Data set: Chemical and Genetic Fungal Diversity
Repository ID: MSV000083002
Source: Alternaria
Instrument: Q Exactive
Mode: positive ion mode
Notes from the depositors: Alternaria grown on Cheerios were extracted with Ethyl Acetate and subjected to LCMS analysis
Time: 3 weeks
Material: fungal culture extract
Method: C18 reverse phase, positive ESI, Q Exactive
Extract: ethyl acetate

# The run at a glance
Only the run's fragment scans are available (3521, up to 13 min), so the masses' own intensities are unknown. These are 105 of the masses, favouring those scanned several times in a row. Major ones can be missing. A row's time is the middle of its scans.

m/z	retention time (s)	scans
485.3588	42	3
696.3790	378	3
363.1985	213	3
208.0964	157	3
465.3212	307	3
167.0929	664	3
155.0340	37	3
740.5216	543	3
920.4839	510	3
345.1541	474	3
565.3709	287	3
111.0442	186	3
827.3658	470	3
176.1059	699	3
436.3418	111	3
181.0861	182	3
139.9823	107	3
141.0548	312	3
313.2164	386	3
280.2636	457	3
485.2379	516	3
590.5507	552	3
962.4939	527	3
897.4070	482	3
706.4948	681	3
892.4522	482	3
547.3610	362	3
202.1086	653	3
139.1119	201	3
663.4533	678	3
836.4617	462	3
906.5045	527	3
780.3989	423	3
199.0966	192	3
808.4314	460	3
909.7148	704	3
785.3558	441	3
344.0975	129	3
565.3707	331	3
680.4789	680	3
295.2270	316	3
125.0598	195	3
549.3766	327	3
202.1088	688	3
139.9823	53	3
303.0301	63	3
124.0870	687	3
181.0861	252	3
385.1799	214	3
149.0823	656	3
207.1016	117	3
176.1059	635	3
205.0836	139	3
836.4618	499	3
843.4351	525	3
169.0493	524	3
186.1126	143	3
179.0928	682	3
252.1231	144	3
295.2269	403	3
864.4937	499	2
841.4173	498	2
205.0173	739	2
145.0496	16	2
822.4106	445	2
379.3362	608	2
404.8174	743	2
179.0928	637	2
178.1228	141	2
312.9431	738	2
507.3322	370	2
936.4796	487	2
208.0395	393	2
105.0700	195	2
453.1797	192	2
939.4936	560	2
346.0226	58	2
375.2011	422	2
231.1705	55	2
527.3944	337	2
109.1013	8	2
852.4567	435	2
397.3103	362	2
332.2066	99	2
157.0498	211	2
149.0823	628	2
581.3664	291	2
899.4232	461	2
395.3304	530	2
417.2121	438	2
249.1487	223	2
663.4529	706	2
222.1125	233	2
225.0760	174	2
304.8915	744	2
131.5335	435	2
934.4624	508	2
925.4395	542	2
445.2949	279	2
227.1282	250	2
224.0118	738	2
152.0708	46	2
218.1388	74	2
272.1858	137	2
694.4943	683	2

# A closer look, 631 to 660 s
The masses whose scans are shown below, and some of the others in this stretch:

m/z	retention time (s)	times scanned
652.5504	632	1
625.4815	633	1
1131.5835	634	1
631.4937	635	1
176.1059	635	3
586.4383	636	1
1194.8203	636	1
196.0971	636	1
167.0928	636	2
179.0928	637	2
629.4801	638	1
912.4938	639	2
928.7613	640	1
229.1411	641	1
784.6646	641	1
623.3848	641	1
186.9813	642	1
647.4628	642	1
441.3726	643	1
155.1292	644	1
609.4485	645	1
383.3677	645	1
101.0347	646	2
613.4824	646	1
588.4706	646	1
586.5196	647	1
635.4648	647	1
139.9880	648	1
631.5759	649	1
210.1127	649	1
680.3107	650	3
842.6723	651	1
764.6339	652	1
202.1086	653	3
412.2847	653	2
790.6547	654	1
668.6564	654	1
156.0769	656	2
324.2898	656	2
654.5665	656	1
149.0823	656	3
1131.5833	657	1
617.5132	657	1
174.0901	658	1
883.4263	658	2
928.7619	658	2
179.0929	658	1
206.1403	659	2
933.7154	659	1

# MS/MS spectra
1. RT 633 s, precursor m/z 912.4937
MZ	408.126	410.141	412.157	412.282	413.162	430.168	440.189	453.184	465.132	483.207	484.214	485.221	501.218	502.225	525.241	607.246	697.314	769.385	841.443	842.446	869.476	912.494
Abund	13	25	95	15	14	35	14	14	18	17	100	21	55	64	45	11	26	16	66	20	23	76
Formula: undetermined. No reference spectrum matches.

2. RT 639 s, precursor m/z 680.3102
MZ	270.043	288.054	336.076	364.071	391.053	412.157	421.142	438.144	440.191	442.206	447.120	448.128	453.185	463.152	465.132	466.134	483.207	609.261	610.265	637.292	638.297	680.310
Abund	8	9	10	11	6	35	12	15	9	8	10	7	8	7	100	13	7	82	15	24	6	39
Formula: undetermined. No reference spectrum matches.

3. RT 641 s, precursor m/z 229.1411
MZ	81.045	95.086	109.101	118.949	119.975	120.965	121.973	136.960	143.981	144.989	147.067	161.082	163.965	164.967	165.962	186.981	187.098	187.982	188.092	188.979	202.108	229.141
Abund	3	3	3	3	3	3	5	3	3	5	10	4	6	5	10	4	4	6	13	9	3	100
Best ion formula, uncertain: C10H22NaO4+. This ion alone may not settle the call.

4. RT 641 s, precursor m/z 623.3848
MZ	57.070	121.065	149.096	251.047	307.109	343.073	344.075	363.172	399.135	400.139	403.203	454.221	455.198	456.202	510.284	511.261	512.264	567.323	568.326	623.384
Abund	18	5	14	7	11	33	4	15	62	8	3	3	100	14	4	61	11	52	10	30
Mass differences fit C4H8 to 567.323. Fragments with one fitting formula: 149.096 C10H13O+, 57.070 C4H9+. Formula: undetermined. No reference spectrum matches.

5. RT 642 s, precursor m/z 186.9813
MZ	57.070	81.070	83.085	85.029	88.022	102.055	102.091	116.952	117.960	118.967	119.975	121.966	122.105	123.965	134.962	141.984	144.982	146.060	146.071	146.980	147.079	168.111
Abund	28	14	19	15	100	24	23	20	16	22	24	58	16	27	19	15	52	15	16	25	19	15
Likely inorganic or metal-containing ion. A better scan would help confirm this.

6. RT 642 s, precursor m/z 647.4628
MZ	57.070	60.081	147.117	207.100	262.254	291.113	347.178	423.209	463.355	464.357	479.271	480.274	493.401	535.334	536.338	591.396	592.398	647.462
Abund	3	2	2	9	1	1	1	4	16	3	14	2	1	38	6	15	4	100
Fragments with one fitting formula: 147.117 C11H15+, 60.081 C3H10N+, 57.070 C4H9+. Formula: undetermined. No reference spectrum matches.

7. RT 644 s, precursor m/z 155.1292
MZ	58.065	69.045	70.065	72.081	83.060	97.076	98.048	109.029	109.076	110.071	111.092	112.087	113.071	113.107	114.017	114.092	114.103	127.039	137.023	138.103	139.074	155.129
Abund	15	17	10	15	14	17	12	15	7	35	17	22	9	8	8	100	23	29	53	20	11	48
Likely formula C7H14N4 ([M+H]+, ion C7H15N4+).

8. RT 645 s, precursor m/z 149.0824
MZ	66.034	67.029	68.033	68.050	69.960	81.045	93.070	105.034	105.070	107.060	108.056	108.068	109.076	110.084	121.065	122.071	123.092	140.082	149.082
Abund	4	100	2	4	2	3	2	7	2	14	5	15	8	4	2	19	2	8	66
Likely formula C7H8N4 ([M+H]+, ion C7H9N4+).
Ranked candidates for C7H8N4 [M+H]+:
- (4,6-Dimethylpyrimidin-2-yl)cyanamide, Cc1cc(C)nc(NC#N)n1 (18%)
- (2,6-dimethylpyrimidin-4-yl)cyanamide, Cc1cc(NC#N)nc(C)n1 (10%)
- 5,7-dimethyl-[1,2,4]triazolo[1,5-a]pyrimidine, Cc1cc(C)n2ncnc2n1 (6%)
- none of these (66%)
Fragment ions:
- 149.082 = C7H9N4+ (precursor)
- 122.071 = C6H8N3+
- 109.076 = C6H9N2+
- 108.068 = C6H8N2+•
- 108.056 = C5H6N3+
- 107.060 = C6H7N2+
- 68.050 = C4H6N+
- 67.029 = C3H3N2+
- 66.034 = C4H4N+

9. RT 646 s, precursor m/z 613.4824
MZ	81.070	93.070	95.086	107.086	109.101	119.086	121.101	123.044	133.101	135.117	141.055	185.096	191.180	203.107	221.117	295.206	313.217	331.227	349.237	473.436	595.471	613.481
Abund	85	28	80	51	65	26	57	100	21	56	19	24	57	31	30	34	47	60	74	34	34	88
Best ion formula, uncertain: C37H66NaO5+. This ion alone may not settle the call.
Fragment ions:
- 613.481 = C37H66NaO5+ (precursor)
- 595.471 = C37H64NaO4+
- 473.436 = C32H57O2+
- 349.237 = C21H33O4+
- 331.227 = C21H31O3+
- 313.217 = C21H29O2+
- 295.206 = C21H27O+
- 221.117 = C13H17O3+
- 203.107 = C13H15O2+
- 191.180 = C14H23+
- 185.096 = C13H13O+
- 141.055 = C7H9O3+
- 135.117 = C10H15+
- 133.101 = C10H13+
- 123.044 = C7H7O2+
- 121.101 = C9H13+
- 119.086 = C9H11+
- 109.101 = C8H13+
- 107.086 = C8H11+
- 95.086 = C7H11+
- 93.070 = C7H9+
- 81.070 = C6H9+

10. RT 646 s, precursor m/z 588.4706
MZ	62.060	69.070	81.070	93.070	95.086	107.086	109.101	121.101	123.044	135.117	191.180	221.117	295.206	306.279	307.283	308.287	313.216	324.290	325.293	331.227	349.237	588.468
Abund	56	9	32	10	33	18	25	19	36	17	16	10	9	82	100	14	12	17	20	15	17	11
Fragments with one fitting formula: 135.117 C10H15+, 123.044 C7H7O2+, 121.101 C9H13+, 109.101 C8H13+, 107.086 C8H11+, 95.086 C7H11+, 93.070 C7H9+, 81.070 C6H9+, 69.070 C5H9+, 62.060 C2H8NO+. Formula: undetermined. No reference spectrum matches.

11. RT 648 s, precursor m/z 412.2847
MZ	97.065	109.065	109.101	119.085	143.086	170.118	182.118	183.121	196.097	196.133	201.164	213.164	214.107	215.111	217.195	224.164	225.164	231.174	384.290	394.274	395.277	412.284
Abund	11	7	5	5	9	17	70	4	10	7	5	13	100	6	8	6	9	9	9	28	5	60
The ion is C26H38NO3+. Class: Prenol lipids.
Fragment ions:
- 412.284 = C26H38NO3+ (precursor)
- 394.274 = C26H36NO2+
- 384.290 = C25H38NO2+
- 231.174 = C16H23O+
- 225.164 = C17H21+
- 224.164 = C13H22NO2+
- 217.195 = C16H25+
- 213.164 = C16H21+
- 201.164 = C15H21+
- 196.133 = C11H18NO2+
- 196.097 = C10H14NO3+
- 182.118 = C10H16NO2+
- 170.118 = C9H16NO2+
- 143.086 = C11H11+
- 119.085 = C9H11+
- 109.101 = C8H13+
- 109.065 = C7H9O+
- 97.065 = C6H9O+

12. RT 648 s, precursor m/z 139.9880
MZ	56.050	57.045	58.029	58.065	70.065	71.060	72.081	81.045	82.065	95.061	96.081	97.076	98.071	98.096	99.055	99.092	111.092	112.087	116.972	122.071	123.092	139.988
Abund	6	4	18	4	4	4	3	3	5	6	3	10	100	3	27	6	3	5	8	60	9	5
Formula: undetermined. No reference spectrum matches.

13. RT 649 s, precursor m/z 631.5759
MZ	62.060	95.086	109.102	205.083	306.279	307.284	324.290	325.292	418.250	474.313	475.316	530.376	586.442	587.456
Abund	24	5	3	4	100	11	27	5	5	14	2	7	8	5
Fragments with one fitting formula: 95.086 C7H11+, 62.060 C2H8NO+. Formula: undetermined. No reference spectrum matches.

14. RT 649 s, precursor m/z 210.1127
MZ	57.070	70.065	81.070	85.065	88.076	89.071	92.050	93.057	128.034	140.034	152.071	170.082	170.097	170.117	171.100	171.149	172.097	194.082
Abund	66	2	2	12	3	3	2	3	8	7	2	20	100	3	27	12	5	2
Best ion formula, uncertain: C11H16NO3+.

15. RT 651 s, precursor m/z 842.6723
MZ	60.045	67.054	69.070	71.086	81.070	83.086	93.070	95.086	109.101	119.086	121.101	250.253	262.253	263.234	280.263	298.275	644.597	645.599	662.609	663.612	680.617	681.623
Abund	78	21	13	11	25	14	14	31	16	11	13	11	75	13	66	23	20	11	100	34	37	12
Likely the lipid HexCer 42:2;O4 (C48H91NO10, [M+H]+).
Fragment ions:
- 680.617 = C42H82NO5+
- 662.609 = C42H80NO4+
- 645.599 = C46H77O+
- 644.597 = C42H78NO3+
- 298.275 = C18H36NO2+
- 280.263 = C18H34NO+
- 262.253 = C18H32N+
- 250.253 = C17H32N+
- 121.101 = C9H13+
- 119.086 = C9H11+
- 109.101 = C8H13+
- 95.086 = C7H11+
- 93.070 = C7H9+
- 83.086 = C6H11+
- 81.070 = C6H9+
- 71.086 = C5H11+
- 69.070 = C5H9+
- 67.054 = C5H7+
- 60.045 = C2H6NO+

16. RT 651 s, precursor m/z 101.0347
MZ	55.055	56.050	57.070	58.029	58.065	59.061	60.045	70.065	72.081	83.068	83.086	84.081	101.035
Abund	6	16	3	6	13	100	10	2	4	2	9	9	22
Likely formula C3H4N2O2 ([M+H]+, ion C3H5N2O2+). Much of the strong signal is not assigned to this ion.

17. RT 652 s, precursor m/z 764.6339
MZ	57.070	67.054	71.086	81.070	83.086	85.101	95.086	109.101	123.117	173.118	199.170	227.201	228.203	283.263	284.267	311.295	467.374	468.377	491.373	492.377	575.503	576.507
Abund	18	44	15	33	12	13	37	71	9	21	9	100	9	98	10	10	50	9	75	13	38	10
Fragments with one fitting formula: 173.118 C9H17O3+, 123.117 C9H15+, 109.101 C8H13+, 95.086 C7H11+, 85.101 C6H13+, 83.086 C6H11+, 81.070 C6H9+, 71.086 C5H11+, 67.054 C5H7+, 57.070 C4H9+. Formula: undetermined. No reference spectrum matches.

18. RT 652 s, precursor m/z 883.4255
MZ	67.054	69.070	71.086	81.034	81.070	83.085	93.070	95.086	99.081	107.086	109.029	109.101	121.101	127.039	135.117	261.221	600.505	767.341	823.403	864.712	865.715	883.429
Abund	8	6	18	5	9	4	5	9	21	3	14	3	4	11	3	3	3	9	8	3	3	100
Mass differences fit C2H4O2 to 823.403. Fragments with one fitting formula: 135.117 C10H15+, 127.039 C6H7O3+, 121.101 C9H13+, 109.101 C8H13+, 109.029 C6H5O2+, 107.086 C8H11+, 99.081 C6H11O+, 95.086 C7H11+, 93.070 C7H9+, 83.085 C6H11+, 81.070 C6H9+, 81.034 C5H5O+, 71.086 C5H11+, 69.070 C5H9+, 67.054 C5H7+. Formula: undetermined. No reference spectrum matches.

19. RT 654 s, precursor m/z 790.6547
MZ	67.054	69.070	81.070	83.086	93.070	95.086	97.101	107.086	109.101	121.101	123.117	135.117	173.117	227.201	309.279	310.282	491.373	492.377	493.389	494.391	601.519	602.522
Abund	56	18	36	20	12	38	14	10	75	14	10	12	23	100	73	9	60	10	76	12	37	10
Best ion formula, uncertain: C48H88NO7+.
Fragment ions:
- 601.519 = C39H69O4+
- 493.389 = C30H53O5+
- 491.373 = C30H51O5+
- 309.279 = C20H37O2+
- 227.201 = C14H27O2+
- 173.117 = C9H17O3+
- 135.117 = C10H15+
- 123.117 = C9H15+
- 121.101 = C9H13+
- 109.101 = C8H13+
- 107.086 = C8H11+
- 97.101 = C7H13+
- 95.086 = C7H11+
- 93.070 = C7H9+
- 83.086 = C6H11+
- 81.070 = C6H9+
- 69.070 = C5H9+
- 67.054 = C5H7+

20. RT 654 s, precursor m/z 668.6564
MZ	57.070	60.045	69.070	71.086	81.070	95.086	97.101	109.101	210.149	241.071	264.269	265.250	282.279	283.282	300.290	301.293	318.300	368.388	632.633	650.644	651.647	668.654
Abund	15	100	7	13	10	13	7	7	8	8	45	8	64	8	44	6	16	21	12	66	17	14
Likely the lipid Cer 42:0;O3 (C42H85NO4, [M+H]+).
Fragment ions:
- 668.654 = C42H86NO4+ (precursor)
- 650.644 = C42H84NO3+
- 632.633 = C42H82NO2+
- 368.388 = C24H50NO+
- 318.300 = C18H40NO3+
- 300.290 = C18H38NO2+
- 282.279 = C18H36NO+
- 264.269 = C18H34N+
- 210.149 = C12H20NO2+
- 109.101 = C8H13+
- 97.101 = C7H13+
- 95.086 = C7H11+
- 81.070 = C6H9+
- 71.086 = C5H11+
- 69.070 = C5H9+
- 60.045 = C2H6NO+
- 57.070 = C4H9+

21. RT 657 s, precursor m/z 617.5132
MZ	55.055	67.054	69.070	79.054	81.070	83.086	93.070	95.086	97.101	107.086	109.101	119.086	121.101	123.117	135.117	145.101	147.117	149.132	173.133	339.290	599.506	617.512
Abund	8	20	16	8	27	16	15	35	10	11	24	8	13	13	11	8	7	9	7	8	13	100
Best ion formula, uncertain: C39H69O5+.
Fragment ions:
- 617.512 = C39H69O5+ (precursor)
- 339.290 = C21H39O3+
- 173.133 = C13H17+
- 149.132 = C11H17+
- 147.117 = C11H15+
- 145.101 = C11H13+
- 135.117 = C10H15+
- 123.117 = C9H15+
- 121.101 = C9H13+
- 119.086 = C9H11+
- 109.101 = C8H13+
- 107.086 = C8H11+
- 97.101 = C7H13+
- 95.086 = C7H11+
- 93.070 = C7H9+
- 83.086 = C6H11+
- 81.070 = C6H9+
- 79.054 = C6H7+
- 69.070 = C5H9+
- 67.054 = C5H7+
- 55.055 = C4H7+

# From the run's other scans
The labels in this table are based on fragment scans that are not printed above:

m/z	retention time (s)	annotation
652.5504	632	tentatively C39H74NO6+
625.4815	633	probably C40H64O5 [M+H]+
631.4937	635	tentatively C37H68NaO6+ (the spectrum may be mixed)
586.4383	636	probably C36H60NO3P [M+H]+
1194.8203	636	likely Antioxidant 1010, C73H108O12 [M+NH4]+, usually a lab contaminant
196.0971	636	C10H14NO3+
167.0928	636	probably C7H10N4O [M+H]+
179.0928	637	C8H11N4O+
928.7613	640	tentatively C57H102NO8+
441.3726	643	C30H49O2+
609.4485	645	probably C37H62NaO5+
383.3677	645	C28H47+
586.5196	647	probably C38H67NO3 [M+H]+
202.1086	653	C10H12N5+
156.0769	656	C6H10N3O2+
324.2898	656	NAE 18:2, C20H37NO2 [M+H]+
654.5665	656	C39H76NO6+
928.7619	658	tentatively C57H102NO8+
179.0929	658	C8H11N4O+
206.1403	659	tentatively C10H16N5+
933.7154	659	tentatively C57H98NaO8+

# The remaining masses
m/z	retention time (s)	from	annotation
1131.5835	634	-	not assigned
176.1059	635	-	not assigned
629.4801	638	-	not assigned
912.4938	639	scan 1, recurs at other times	not assigned (perhaps background, or a peak's tail)
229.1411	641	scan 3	tentatively C10H22NaO4+
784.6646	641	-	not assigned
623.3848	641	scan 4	not assigned
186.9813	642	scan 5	probably an inorganic or metal-containing ion
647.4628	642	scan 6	not assigned
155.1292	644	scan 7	probably C7H14N4 [M+H]+
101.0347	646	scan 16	probably C3H4N2O2 [M+H]+ (the spectrum may be mixed)
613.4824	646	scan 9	tentatively C37H66NaO5+
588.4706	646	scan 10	not assigned
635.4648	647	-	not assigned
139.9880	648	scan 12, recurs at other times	not assigned (perhaps background, or a peak's tail)
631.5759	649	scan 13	not assigned
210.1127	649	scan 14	tentatively C11H16NO3+
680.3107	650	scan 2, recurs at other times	not assigned (perhaps background, or a peak's tail)
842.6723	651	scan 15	likely HexCer 42:2;O4, C48H91NO10 [M+H]+
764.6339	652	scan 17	not assigned
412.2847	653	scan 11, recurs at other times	C26H38NO3+ (perhaps background, or a peak's tail)
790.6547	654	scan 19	tentatively C48H88NO7+
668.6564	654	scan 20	likely Cer 42:0;O3, C42H85NO4 [M+H]+
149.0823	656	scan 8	probably C7H8N4 [M+H]+
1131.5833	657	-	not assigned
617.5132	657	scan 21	tentatively C39H69O5+
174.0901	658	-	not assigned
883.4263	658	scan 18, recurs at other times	not assigned (perhaps background, or a peak's tail)